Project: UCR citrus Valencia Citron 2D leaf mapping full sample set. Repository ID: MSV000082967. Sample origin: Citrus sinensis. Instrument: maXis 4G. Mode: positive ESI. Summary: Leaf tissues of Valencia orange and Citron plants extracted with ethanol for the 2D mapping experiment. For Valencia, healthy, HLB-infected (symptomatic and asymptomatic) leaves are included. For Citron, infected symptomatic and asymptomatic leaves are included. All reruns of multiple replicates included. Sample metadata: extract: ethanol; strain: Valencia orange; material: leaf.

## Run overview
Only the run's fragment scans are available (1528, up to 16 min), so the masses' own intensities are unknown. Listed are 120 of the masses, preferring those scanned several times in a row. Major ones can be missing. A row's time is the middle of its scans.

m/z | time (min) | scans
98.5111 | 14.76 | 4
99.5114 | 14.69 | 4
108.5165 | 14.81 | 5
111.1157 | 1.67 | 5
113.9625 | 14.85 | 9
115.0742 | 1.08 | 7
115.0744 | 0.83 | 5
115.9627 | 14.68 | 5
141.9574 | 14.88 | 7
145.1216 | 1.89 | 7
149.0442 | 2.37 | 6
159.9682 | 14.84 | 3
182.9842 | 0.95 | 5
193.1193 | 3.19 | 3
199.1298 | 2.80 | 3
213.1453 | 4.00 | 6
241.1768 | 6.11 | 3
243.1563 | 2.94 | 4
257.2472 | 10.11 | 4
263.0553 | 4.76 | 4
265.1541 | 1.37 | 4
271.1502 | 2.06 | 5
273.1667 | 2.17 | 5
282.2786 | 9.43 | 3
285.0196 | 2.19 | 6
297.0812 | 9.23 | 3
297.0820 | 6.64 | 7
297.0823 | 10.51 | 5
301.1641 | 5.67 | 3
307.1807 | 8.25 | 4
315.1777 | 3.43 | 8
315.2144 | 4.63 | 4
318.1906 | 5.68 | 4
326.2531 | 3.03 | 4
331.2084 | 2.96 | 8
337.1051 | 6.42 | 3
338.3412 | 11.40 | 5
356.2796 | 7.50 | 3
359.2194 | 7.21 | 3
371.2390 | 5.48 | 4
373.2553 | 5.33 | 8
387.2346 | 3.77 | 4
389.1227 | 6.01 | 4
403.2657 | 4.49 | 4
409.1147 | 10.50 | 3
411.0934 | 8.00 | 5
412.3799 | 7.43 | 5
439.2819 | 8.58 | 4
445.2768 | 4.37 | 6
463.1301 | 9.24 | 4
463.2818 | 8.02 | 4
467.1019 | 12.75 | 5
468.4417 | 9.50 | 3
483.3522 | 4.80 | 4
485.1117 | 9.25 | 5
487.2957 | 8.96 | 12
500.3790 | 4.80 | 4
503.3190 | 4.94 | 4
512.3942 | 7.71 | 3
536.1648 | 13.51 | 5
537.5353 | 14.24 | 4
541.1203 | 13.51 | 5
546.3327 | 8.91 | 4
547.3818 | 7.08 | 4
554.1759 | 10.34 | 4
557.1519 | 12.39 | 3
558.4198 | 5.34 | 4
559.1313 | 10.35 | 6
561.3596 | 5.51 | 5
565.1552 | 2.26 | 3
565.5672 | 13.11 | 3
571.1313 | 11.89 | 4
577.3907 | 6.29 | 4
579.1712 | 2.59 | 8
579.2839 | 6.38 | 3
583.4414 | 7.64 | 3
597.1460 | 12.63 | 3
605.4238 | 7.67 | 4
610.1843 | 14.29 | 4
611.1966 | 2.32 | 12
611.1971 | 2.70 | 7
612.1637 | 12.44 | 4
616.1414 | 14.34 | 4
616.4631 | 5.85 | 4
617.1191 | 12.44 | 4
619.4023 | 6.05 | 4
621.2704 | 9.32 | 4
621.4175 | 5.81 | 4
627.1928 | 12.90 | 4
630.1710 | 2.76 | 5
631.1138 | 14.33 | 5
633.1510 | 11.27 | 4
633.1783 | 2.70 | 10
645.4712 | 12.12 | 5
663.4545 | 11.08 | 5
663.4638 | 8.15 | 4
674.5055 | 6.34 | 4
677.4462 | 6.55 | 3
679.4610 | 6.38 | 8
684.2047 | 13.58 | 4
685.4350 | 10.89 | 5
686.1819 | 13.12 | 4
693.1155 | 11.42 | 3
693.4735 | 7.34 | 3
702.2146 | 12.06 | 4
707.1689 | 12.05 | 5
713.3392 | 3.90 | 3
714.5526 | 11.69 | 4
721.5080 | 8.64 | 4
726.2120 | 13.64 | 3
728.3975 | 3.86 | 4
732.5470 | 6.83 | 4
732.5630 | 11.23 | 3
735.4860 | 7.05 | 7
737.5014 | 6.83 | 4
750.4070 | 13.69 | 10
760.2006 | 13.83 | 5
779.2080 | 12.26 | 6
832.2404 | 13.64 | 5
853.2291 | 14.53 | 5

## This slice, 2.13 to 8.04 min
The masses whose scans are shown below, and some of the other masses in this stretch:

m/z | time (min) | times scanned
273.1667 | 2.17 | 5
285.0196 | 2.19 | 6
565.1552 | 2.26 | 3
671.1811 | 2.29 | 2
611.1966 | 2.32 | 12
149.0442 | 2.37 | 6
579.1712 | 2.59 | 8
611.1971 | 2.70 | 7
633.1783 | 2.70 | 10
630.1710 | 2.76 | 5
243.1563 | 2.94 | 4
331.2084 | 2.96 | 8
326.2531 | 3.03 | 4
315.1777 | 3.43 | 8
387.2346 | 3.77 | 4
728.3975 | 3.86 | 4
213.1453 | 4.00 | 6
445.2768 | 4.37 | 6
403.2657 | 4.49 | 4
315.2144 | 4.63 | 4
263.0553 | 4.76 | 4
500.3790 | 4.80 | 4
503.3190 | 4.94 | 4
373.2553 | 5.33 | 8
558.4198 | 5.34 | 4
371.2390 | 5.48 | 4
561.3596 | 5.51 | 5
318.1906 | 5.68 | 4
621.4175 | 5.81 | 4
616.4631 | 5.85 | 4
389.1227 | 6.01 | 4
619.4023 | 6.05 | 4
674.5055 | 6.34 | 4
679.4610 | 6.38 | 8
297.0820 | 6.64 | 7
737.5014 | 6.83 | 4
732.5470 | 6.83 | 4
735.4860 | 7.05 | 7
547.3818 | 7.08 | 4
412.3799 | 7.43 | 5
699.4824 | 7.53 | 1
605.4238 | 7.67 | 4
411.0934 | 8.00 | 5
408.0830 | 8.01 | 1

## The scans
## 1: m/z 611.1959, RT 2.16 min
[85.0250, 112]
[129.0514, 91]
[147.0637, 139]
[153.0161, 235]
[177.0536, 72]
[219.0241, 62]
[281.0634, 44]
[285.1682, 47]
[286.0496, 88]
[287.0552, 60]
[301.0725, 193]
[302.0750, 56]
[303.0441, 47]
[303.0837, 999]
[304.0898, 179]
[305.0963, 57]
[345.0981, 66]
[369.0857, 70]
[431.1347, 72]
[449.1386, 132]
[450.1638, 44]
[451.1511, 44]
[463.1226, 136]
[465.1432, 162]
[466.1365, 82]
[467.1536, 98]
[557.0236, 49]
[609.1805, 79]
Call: Tentatively Hesperidin, COc1ccc(C2CC(=O)c3c(O)cc(OC4OC(COC5OC(C)C(O)C(O)C5O)C(O)C(O)C4O)cc3O2)cc1O or a related isomer (C28H34O15, [M+H]+).
Fragment ions:
- 147.0637 C6H11O4+
- 177.0536 C10H9O3+
- 281.0634 C13H13O7+
- 285.1682 C15H25O5+
- 287.0552 C15H11O6+
- 303.0837 C16H15O6+
- 305.0963 C23H13O+
- 345.0981 C18H17O7+
- 369.0857 C9H21O15+
- 431.1347 C22H23O9+ (C6H12O6 lost)
- 463.1226 C22H23O11+ (C6H12O4 lost)
- 467.1536 C22H27O11+ (C6H8O4 lost)

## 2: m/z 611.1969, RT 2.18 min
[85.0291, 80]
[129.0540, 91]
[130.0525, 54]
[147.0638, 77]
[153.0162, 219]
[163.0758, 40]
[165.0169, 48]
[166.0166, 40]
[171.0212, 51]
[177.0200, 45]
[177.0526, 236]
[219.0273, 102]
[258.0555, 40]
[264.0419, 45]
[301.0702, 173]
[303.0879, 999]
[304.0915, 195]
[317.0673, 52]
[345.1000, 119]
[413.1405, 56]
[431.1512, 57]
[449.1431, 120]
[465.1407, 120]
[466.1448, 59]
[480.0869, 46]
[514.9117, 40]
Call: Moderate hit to Hesperidin, COc1ccc(C2CC(=O)c3c(O)cc(OC4OC(COC5OC(C)C(O)C(O)C5O)C(O)C(O)C4O)cc3O2)cc1O; C28H34O15 as [M+H]+. The formula is firmer than the structure. The spectrum does not separate it from 7-[(2-O-alpha-L-Rhamnopyranosyl-beta-D-glucopyranosyl)oxy]-4',5-dihydroxy-3'-methoxyflavanone (COc1cc(C2CC(=O)c3c(O)cc(OC4OC(CO)C(O)C(O)C4OC4OC(C)C(O)C(O)C4O)cc3O2)ccc1O).
Fragment ions:
- 85.0291 C4H5O2+
- 129.0540 C6H9O3+
- 165.0169 C8H5O4+
- 177.0526 C10H9O3+
- 219.0273 C11H7O5+
- 301.0702 C16H13O6+
- 303.0879 C16H15O6+
- 345.1000 C11H21O12+
- 449.1431 C22H25O10+ (C6H10O5 lost)
- 465.1407 C22H25O11+ (C6H10O4 lost)

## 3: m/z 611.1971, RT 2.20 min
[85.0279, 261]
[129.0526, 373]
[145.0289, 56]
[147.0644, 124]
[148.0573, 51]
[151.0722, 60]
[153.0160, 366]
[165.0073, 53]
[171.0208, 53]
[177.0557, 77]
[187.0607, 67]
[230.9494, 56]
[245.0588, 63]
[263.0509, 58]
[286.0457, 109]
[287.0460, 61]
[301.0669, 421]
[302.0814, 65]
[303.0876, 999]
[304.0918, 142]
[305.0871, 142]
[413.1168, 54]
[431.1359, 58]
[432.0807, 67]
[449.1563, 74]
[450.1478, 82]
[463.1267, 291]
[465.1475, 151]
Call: Tentatively Hesperidin, COc1ccc(C2CC(=O)c3c(O)cc(OC4OC(COC5OC(C)C(O)C(O)C5O)C(O)C(O)C4O)cc3O2)cc1O or a related isomer (C28H34O15, [M+H]+).

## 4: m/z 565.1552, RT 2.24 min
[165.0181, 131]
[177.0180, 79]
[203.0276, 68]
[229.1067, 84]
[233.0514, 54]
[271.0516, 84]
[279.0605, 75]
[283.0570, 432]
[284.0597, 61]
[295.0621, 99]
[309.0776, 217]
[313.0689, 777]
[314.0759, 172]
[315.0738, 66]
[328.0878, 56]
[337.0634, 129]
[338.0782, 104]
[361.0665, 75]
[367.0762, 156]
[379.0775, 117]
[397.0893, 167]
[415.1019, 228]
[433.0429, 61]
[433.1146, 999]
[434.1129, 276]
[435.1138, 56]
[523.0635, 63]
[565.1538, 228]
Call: Likely formula C26H28O14 ([M+H]+, ion C26H29O14+).
Fragment ions:
- 165.0181 C8H5O4+
- 177.0180 C9H5O4+
- 229.1067 C11H17O5+
- 283.0570 C16H11O5+
- 313.0689 C17H13O6+
- 397.0893 C21H17O8+ (C5H12O6 lost)
- 415.1019 C21H19O9+ (C5H10O5 lost)
- 433.1146 C21H21O10+ (C5H8O4 lost)
- 565.1538 C26H29O14+ (precursor)
Possible structures for C26H28O14 [M+H]+ (probability):
- Isovitexin 2''-O-arabinoside, O=c1cc(-c2ccc(O)cc2)oc2cc(O)c(C3OC(CO)C(O)C(O)C3OC3OCC(O)C(O)C3O)c(O)c12: 0.10
- O=c1cc(-c2ccc(O)cc2)oc2c(C3OC(CO)C(O)C(O)C3OC3OCC(O)C(O)C3O)c(O)cc(O)c12: 0.06
- O=c1cc(-c2ccc(O)cc2)oc2c(C3OC(CO)C(O)C(O)C3OC3OC(CO)C(O)C3O)c(O)cc(O)c12: 0.04
- something else: 0.80

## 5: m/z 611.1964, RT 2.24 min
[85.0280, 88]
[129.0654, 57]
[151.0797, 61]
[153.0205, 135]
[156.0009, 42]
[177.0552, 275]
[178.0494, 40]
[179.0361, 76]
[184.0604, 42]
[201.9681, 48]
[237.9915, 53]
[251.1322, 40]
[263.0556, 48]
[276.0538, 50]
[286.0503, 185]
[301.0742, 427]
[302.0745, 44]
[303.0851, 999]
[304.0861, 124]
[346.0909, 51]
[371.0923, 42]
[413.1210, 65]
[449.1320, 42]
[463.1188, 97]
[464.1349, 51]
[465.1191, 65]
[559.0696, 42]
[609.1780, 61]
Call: [M+H]+ of C28H34O15; probably Neohesperidin, COc1ccc(C2CC(=O)c3c(O)cc(OC4OC(CO)C(O)C(O)C4OC4OC(C)C(O)C(O)C4O)cc3O2)cc1O or a near isomer.
Fragment ions:
- 85.0280 C4H5O2+
- 177.0552 C10H9O3+
- 263.0556 C13H11O6+
- 301.0742 C9H17O11+
- 303.0851 C16H15O6+
- 413.1210 C22H21O8+ (C6H14O7 lost)
- 463.1188 C22H23O11+ (C6H12O4 lost)
Possible structures for C28H34O15 [M+H]+ (probability):
- Neohesperidin, COc1ccc(C2CC(=O)c3c(O)cc(OC4OC(CO)C(O)C(O)C4OC4OC(C)C(O)C(O)C4O)cc3O2)cc1O: 0.17
- Hesperidin, COc1ccc(C2CC(=O)c3c(O)cc(OC4OC(COC5OC(C)C(O)C(O)C5O)C(O)C(O)C4O)cc3O2)cc1O: 0.12
- COc1ccc(C=CC(=O)c2c(O)cc(OC3OC(CO)C(O)C(O)C3OC3OC(C)C(O)C(O)C3O)cc2O)cc1O: 0.04
- something else: 0.67

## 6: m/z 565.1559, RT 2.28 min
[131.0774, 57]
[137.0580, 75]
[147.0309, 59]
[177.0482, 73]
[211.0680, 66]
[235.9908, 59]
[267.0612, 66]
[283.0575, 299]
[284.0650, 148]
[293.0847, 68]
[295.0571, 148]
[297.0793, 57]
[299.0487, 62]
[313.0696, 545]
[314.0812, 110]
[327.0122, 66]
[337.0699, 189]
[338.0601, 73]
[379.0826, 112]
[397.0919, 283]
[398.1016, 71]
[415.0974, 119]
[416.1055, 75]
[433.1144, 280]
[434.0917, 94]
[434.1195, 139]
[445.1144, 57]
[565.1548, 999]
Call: [M+H]+ of C26H28O14; probably Isovitexin 2''-O-arabinoside, O=c1cc(-c2ccc(O)cc2)oc2cc(O)c(C3OC(CO)C(O)C(O)C3OC3OCC(O)C(O)C3O)c(O)c12 or a near isomer.
Fragment ions:
- 137.0580 C8H9O2+
- 283.0575 C16H11O5+
- 293.0847 C11H17O9+
- 295.0571 C17H11O5+
- 297.0793 C10H17O10+
- 313.0696 C17H13O6+
- 337.0699 C19H13O6+
- 397.0919 C21H17O8+ (C5H12O6 lost)
- 433.1144 C21H21O10+ (C5H8O4 lost)
- 445.1144 C22H21O10+ (C4H8O4 lost)
- 565.1548 C26H29O14+ (precursor)

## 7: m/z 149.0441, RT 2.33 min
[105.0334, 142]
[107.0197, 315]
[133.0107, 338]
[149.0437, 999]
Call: Best ion formula, uncertain: C5H9O5+. A better scan would help confirm this.

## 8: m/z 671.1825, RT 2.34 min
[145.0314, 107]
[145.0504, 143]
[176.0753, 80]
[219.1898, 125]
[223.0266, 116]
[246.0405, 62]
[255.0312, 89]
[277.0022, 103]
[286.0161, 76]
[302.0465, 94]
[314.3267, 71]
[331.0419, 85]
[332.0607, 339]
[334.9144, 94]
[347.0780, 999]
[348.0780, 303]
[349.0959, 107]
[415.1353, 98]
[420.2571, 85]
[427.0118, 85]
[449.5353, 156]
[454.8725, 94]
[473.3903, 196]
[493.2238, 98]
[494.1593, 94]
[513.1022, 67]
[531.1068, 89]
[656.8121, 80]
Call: Likely formula C29H34O18 ([M+H]+, ion C29H35O18+). Class: Flavonoids.
Fragment ions:
- 145.0504 C6H9O4+
- 331.0419 C16H11O8+
- 347.0780 C17H15O8+
- 349.0959 C10H21O13+
- 415.1353 C22H23O8+
- 427.0118 C16H11O14+

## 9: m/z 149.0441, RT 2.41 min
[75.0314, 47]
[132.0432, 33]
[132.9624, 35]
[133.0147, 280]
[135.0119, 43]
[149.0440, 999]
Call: Best ion formula, uncertain: C4H6N4NaO+. A better scan would help confirm this.

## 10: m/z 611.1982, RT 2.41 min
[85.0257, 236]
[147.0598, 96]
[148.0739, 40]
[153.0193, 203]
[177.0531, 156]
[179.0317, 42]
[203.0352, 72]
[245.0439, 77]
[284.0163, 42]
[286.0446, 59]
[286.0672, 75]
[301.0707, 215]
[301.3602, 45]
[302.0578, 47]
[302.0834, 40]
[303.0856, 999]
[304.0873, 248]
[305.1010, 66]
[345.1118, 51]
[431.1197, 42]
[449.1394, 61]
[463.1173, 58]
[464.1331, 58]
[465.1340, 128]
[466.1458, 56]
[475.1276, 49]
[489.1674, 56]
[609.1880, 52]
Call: [M+H]+ of C28H34O15; probably Hesperidin, COc1ccc(C2CC(=O)c3c(O)cc(OC4OC(COC5OC(C)C(O)C(O)C5O)C(O)C(O)C4O)cc3O2)cc1O or a near isomer.
Fragment ions:
- 177.0531 C10H9O3+
- 245.0439 C13H9O5+
- 301.0707 C16H13O6+
- 303.0856 C16H15O6+
- 305.1010 C16H17O6+
- 431.1197 C18H23O12+ (C10H12O3 lost)
- 449.1394 C22H25O10+ (C6H10O5 lost)
- 465.1340 C22H25O11+ (C6H10O4 lost)
Possible structures for C28H34O15 [M+H]+ (probability):
- Hesperidin, COc1ccc(C2CC(=O)c3c(O)cc(OC4OC(COC5OC(C)C(O)C(O)C5O)C(O)C(O)C4O)cc3O2)cc1O: 0.37
- Neohesperidin, COc1ccc(C2CC(=O)c3c(O)cc(OC4OC(CO)C(O)C(O)C4OC4OC(C)C(O)C(O)C4O)cc3O2)cc1O: 0.03
- COc1ccc(C=CC(=O)c2c(O)cc(OC3OC(CO)C(O)C(O)C3OC3OC(C)C(O)C(O)C3O)cc2O)cc1O: 0.03
- Clematin, COc1cc(C2CC(=O)c3c(O)cc(OC4OC(COC5OC(C)C(O)C(O)C5O)C(O)C(O)C4O)cc3O2)ccc1O: 0.03
- something else: 0.54

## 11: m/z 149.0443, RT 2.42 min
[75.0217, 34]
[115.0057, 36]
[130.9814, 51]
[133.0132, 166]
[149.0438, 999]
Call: Likely formula C6H12S2 ([M+H]+, ion C6H13S2+). A better scan would help confirm this.
Fragment ions:
- 133.0132 C5H9S2+ (CH4 lost)
- 149.0438 C6H13S2+ (precursor)
Possible structures for C6H12S2 [M+H]+ (probability):
- Allyl propyl disulfide, C=CCSSCCC: 0.15
- 3,3-dimethyldithiane, CC1(C)CCCSS1: 0.06
- 3,6-dimethyldithiane, CC1CCC(C)SS1: 0.03
- 2,2,4,4-tetramethyl-1,3-dithietane, CC1(C)SC(C)(C)S1: 0.03
- 2,4-diethyl-1,3-dithietane, CCC1SC(CC)S1: 0.03
- something else: 0.70

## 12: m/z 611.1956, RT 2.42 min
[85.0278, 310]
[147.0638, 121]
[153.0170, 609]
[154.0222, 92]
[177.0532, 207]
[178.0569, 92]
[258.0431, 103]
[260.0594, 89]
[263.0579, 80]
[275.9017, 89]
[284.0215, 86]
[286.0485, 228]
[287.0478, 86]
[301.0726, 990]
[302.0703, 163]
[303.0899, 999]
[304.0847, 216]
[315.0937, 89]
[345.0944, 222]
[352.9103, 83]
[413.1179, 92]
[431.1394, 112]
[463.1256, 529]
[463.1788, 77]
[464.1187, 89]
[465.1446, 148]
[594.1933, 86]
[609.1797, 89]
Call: [M+H]+ of C28H34O15; probably Hesperidin, COc1ccc(C2CC(=O)c3c(O)cc(OC4OC(COC5OC(C)C(O)C(O)C5O)C(O)C(O)C4O)cc3O2)cc1O or a near isomer.
Fragment ions:
- 85.0278 C4H5O2+
- 147.0638 C6H11O4+
- 153.0170 C7H5O4+
- 177.0532 C10H9O3+
- 263.0579 C6H15O11+
- 303.0899 C9H19O11+
- 315.0937 C10H19O11+
- 345.0944 C18H17O7+
- 431.1394 C15H27O14+ (C13H8O lost)
- 463.1256 C22H23O11+ (C6H12O4 lost)
- 463.1788 C20H31O12+ (C8H4O3 lost)
Possible structures for C28H34O15 [M+H]+ (probability):
- Hesperidin, COc1ccc(C2CC(=O)c3c(O)cc(OC4OC(COC5OC(C)C(O)C(O)C5O)C(O)C(O)C4O)cc3O2)cc1O: 0.33
- Neohesperidin, COc1ccc(C2CC(=O)c3c(O)cc(OC4OC(CO)C(O)C(O)C4OC4OC(C)C(O)C(O)C4O)cc3O2)cc1O: 0.04
- Clematin, COc1cc(C2CC(=O)c3c(O)cc(OC4OC(COC5OC(C)C(O)C(O)C5O)C(O)C(O)C4O)cc3O2)ccc1O: 0.04
- COc1ccc(C=CC(=O)c2c(O)cc(OC3OC(CO)C(O)C(O)C3OC3OC(C)C(O)C(O)C3O)cc2O)cc1O: 0.04
- something else: 0.55

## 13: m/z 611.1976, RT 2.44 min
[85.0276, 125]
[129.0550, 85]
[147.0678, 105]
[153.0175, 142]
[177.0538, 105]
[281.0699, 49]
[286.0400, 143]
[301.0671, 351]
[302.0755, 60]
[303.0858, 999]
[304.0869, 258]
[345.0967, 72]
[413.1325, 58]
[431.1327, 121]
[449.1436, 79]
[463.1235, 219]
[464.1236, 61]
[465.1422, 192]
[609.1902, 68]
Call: [M+H]+ of C28H34O15; probably Hesperidin, COc1ccc(C2CC(=O)c3c(O)cc(OC4OC(COC5OC(C)C(O)C(O)C5O)C(O)C(O)C4O)cc3O2)cc1O or a near isomer.
Fragment ions:
- 85.0276 C4H5O2+
- 129.0550 C6H9O3+
- 153.0175 C7H5O4+
- 177.0538 C10H9O3+
- 303.0858 C16H15O6+
- 345.0967 C18H17O7+
- 431.1327 C22H23O9+ (C6H12O6 lost)
- 449.1436 C22H25O10+ (C6H10O5 lost)
- 463.1235 C22H23O11+ (C6H12O4 lost)
Possible structures for C28H34O15 [M+H]+ (probability):
- Hesperidin, COc1ccc(C2CC(=O)c3c(O)cc(OC4OC(COC5OC(C)C(O)C(O)C5O)C(O)C(O)C4O)cc3O2)cc1O: 0.33
- Neohesperidin, COc1ccc(C2CC(=O)c3c(O)cc(OC4OC(CO)C(O)C(O)C4OC4OC(C)C(O)C(O)C4O)cc3O2)cc1O: 0.04
- Clematin, COc1cc(C2CC(=O)c3c(O)cc(OC4OC(COC5OC(C)C(O)C(O)C5O)C(O)C(O)C4O)cc3O2)ccc1O: 0.04
- COc1ccc(C=CC(=O)c2c(O)cc(OC3OC(CO)C(O)C(O)C3OC3OC(C)C(O)C(O)C3O)cc2O)cc1O: 0.04
- something else: 0.55

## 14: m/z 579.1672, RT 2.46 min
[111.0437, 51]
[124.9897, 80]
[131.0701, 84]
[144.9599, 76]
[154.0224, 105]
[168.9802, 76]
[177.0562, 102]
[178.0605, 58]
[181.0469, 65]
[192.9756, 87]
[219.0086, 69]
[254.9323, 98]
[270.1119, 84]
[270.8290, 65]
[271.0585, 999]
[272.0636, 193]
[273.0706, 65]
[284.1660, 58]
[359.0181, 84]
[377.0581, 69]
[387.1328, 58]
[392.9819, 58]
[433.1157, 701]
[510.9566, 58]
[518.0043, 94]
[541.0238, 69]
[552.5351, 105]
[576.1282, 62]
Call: Likely formula C27H30O14 ([M+H]+, ion C27H31O14+).

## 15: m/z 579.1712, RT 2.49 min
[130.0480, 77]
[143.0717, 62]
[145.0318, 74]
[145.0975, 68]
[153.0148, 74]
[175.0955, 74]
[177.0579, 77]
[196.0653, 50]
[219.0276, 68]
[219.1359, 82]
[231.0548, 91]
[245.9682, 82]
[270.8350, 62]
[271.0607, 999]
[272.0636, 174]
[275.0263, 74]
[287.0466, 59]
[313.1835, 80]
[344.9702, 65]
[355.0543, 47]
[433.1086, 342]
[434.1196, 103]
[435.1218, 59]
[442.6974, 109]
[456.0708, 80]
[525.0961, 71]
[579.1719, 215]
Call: Likely formula C27H30O14 ([M+H]+, ion C27H31O14+).
Fragment ions:
- 175.0955 C8H15O4+
- 219.0276 C11H7O5+
- 219.1359 C14H19O2+
- 271.0607 C15H11O5+
- 433.1086 C21H21O10+ (C6H10O4 lost)
- 579.1719 C27H31O14+ (precursor)
Possible structures for C27H30O14 [M+H]+ (probability):
- Rhoifolin, CC1OC(OC2C(Oc3cc(O)c4c(=O)cc(-c5ccc(O)cc5)oc4c3)OC(CO)C(O)C2O)C(O)C(O)C1O: 0.07
- Isorhoifolin, CC1OC(OCC2OC(Oc3cc(O)c4c(=O)cc(-c5ccc(O)cc5)oc4c3)C(O)C(O)C2O)C(O)C(O)C1O: 0.04
- CC1OC(OCC2OC(Oc3cc(O)c4c(=O)c(O)c(-c5ccccc5)oc4c3)C(O)C(O)C2O)C(O)C(O)C1O: 0.04
- something else: 0.85

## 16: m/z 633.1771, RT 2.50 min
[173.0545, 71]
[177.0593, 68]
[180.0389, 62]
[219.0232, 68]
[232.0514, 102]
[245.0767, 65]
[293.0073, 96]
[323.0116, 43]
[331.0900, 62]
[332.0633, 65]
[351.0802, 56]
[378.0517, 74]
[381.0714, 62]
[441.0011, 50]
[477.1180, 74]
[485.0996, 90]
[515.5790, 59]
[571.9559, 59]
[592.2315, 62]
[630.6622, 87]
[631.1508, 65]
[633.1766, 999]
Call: Best ion formula, uncertain: C28H34NaO15+. A better scan would help confirm this.

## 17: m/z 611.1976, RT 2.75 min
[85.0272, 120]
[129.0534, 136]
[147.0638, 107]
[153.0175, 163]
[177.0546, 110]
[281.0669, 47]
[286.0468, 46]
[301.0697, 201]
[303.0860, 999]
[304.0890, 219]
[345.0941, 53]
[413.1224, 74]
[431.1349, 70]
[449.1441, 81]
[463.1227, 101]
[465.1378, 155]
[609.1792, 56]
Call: Formula C28H34O15, ion [M+H]+. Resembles Hesperidin (OC1C(OCC2OC(Oc3cc(O)c4c(c3)OC(c3ccc(OC)c(O)c3)CC4=O)C(O)C(O)C2O)OC(C)C(O)C1O) but not peak for peak; possibly an isomer. Alternative with the same formula: 7-[(2-O-alpha-L-Rhamnopyranosyl-beta-D-glucopyranosyl)oxy]-4',5-dihydroxy-3'-methoxyflavanone (COc1cc(C2CC(=O)c3c(O)cc(OC4OC(CO)C(O)C(O)C4OC4OC(C)C(O)C(O)C4O)cc3O2)ccc1O).
Fragment ions:
- 85.0272 C4H5O2+
- 129.0534 C6H9O3+
- 153.0175 C7H5O4+
- 177.0546 C10H9O3+
- 281.0669 C13H13O7+
- 301.0697 C16H13O6+
- 303.0860 C16H15O6+
- 345.0941 C18H17O7+
- 413.1224 C22H21O8+ (C6H14O7 lost)
- 431.1349 C22H23O9+ (C6H12O6 lost)
- 449.1441 C22H25O10+ (C6H10O5 lost)
- 465.1378 C22H25O11+ (C6H10O4 lost)

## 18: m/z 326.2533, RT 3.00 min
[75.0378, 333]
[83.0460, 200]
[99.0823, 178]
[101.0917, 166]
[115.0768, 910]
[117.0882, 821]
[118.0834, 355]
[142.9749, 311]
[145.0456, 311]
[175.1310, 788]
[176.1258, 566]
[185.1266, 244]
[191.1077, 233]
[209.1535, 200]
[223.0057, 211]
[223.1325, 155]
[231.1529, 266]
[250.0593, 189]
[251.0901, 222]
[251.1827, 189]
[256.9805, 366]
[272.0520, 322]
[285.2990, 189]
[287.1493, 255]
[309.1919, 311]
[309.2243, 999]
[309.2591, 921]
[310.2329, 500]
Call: Best ion formula, uncertain: C15H36NO6+. A better scan would help confirm this. Much of the strong signal is not assigned to this ion.

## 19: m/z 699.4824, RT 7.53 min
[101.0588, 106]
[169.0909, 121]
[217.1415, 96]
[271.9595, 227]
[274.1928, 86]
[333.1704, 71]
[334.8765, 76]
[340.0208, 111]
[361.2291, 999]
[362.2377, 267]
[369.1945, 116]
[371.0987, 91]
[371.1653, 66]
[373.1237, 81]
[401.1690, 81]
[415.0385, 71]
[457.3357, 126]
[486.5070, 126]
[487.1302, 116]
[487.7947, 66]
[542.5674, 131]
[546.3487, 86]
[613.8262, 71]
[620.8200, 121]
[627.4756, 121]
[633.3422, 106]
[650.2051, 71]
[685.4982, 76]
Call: Composition C40H68NaO8+; not identified further. Another ion of the same compound would help confirm this. Much of the strong signal is not assigned to this ion.

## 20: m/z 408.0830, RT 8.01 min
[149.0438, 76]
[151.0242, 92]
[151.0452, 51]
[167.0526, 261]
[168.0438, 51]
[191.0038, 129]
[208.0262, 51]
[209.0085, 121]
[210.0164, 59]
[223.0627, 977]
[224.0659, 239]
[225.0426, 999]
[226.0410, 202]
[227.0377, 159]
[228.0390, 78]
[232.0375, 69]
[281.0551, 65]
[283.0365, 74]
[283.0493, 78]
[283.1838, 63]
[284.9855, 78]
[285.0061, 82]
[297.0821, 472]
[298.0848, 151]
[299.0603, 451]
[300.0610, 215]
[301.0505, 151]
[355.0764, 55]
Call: Likely siloxane background ion. A better scan would help confirm this.

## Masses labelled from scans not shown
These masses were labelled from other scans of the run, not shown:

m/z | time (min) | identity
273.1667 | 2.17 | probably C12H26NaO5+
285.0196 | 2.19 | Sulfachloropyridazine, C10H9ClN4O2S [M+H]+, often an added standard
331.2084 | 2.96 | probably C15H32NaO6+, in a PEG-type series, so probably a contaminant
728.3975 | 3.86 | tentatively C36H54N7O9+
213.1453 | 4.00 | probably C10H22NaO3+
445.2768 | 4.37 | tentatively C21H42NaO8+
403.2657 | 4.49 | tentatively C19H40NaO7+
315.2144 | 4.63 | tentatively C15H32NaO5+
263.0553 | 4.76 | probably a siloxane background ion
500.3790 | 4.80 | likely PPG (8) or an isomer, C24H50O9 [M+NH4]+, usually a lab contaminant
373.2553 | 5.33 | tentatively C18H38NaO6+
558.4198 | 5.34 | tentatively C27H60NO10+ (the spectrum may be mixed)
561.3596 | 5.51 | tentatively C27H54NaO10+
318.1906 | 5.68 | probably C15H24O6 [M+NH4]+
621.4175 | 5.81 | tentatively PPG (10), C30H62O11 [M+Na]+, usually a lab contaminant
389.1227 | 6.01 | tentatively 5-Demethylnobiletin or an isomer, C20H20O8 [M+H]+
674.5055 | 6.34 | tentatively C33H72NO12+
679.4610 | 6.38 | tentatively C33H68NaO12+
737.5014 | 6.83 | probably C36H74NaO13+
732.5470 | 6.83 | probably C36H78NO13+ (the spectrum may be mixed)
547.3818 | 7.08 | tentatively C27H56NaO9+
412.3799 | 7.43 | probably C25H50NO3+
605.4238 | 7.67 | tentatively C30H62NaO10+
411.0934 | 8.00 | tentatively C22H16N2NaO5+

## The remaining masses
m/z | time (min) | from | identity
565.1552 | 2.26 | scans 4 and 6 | likely Isovitexin 2''-O-arabinoside or an isomer, C26H28O14 [M+H]+
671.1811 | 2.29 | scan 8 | probably C29H34O18 [M+H]+
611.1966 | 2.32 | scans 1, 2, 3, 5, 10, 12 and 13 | likely Neohesperidin or an isomer, C28H34O15 [M+H]+
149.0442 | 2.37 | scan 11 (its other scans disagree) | probably C6H12S2 [M+H]+
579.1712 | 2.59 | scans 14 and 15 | probably C27H30O14 [M+H]+
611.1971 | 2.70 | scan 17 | tentatively Hesperidin or an isomer, C28H34O15 [M+H]+
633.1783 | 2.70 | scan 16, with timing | probably [M+Na]+ of the molecule that gives 611.1971 (tentatively Hesperidin or an isomer)
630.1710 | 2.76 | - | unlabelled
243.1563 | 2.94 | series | probably an ethoxylated polymer, one of a series with steps of C2H4O
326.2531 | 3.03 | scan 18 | tentatively C15H36NO6+ (the spectrum may be mixed)
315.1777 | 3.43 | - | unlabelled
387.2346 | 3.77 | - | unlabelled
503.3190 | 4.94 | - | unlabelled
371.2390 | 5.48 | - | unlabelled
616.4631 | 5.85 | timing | probably [M+NH4]+ of the molecule that gives 621.4175 (tentatively PPG (10)), usually a lab contaminant
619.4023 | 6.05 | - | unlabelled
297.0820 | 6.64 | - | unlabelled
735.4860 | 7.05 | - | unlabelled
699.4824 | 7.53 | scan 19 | probably C40H68NaO8+ (the spectrum may be mixed)
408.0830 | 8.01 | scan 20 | probably a siloxane background ion

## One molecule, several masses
- At 2.70 min, 2 masses probably come from one molecule, tentatively Hesperidin or an isomer (C28H34O15): 611.1971 [M+H]+ and 633.1783 [M+Na]+.
- At 5.81 min, 2 masses probably come from one molecule, tentatively PPG (10) (C30H62O11), usually a lab contaminant: 621.4175 [M+Na]+ and 616.4631 [M+NH4]+.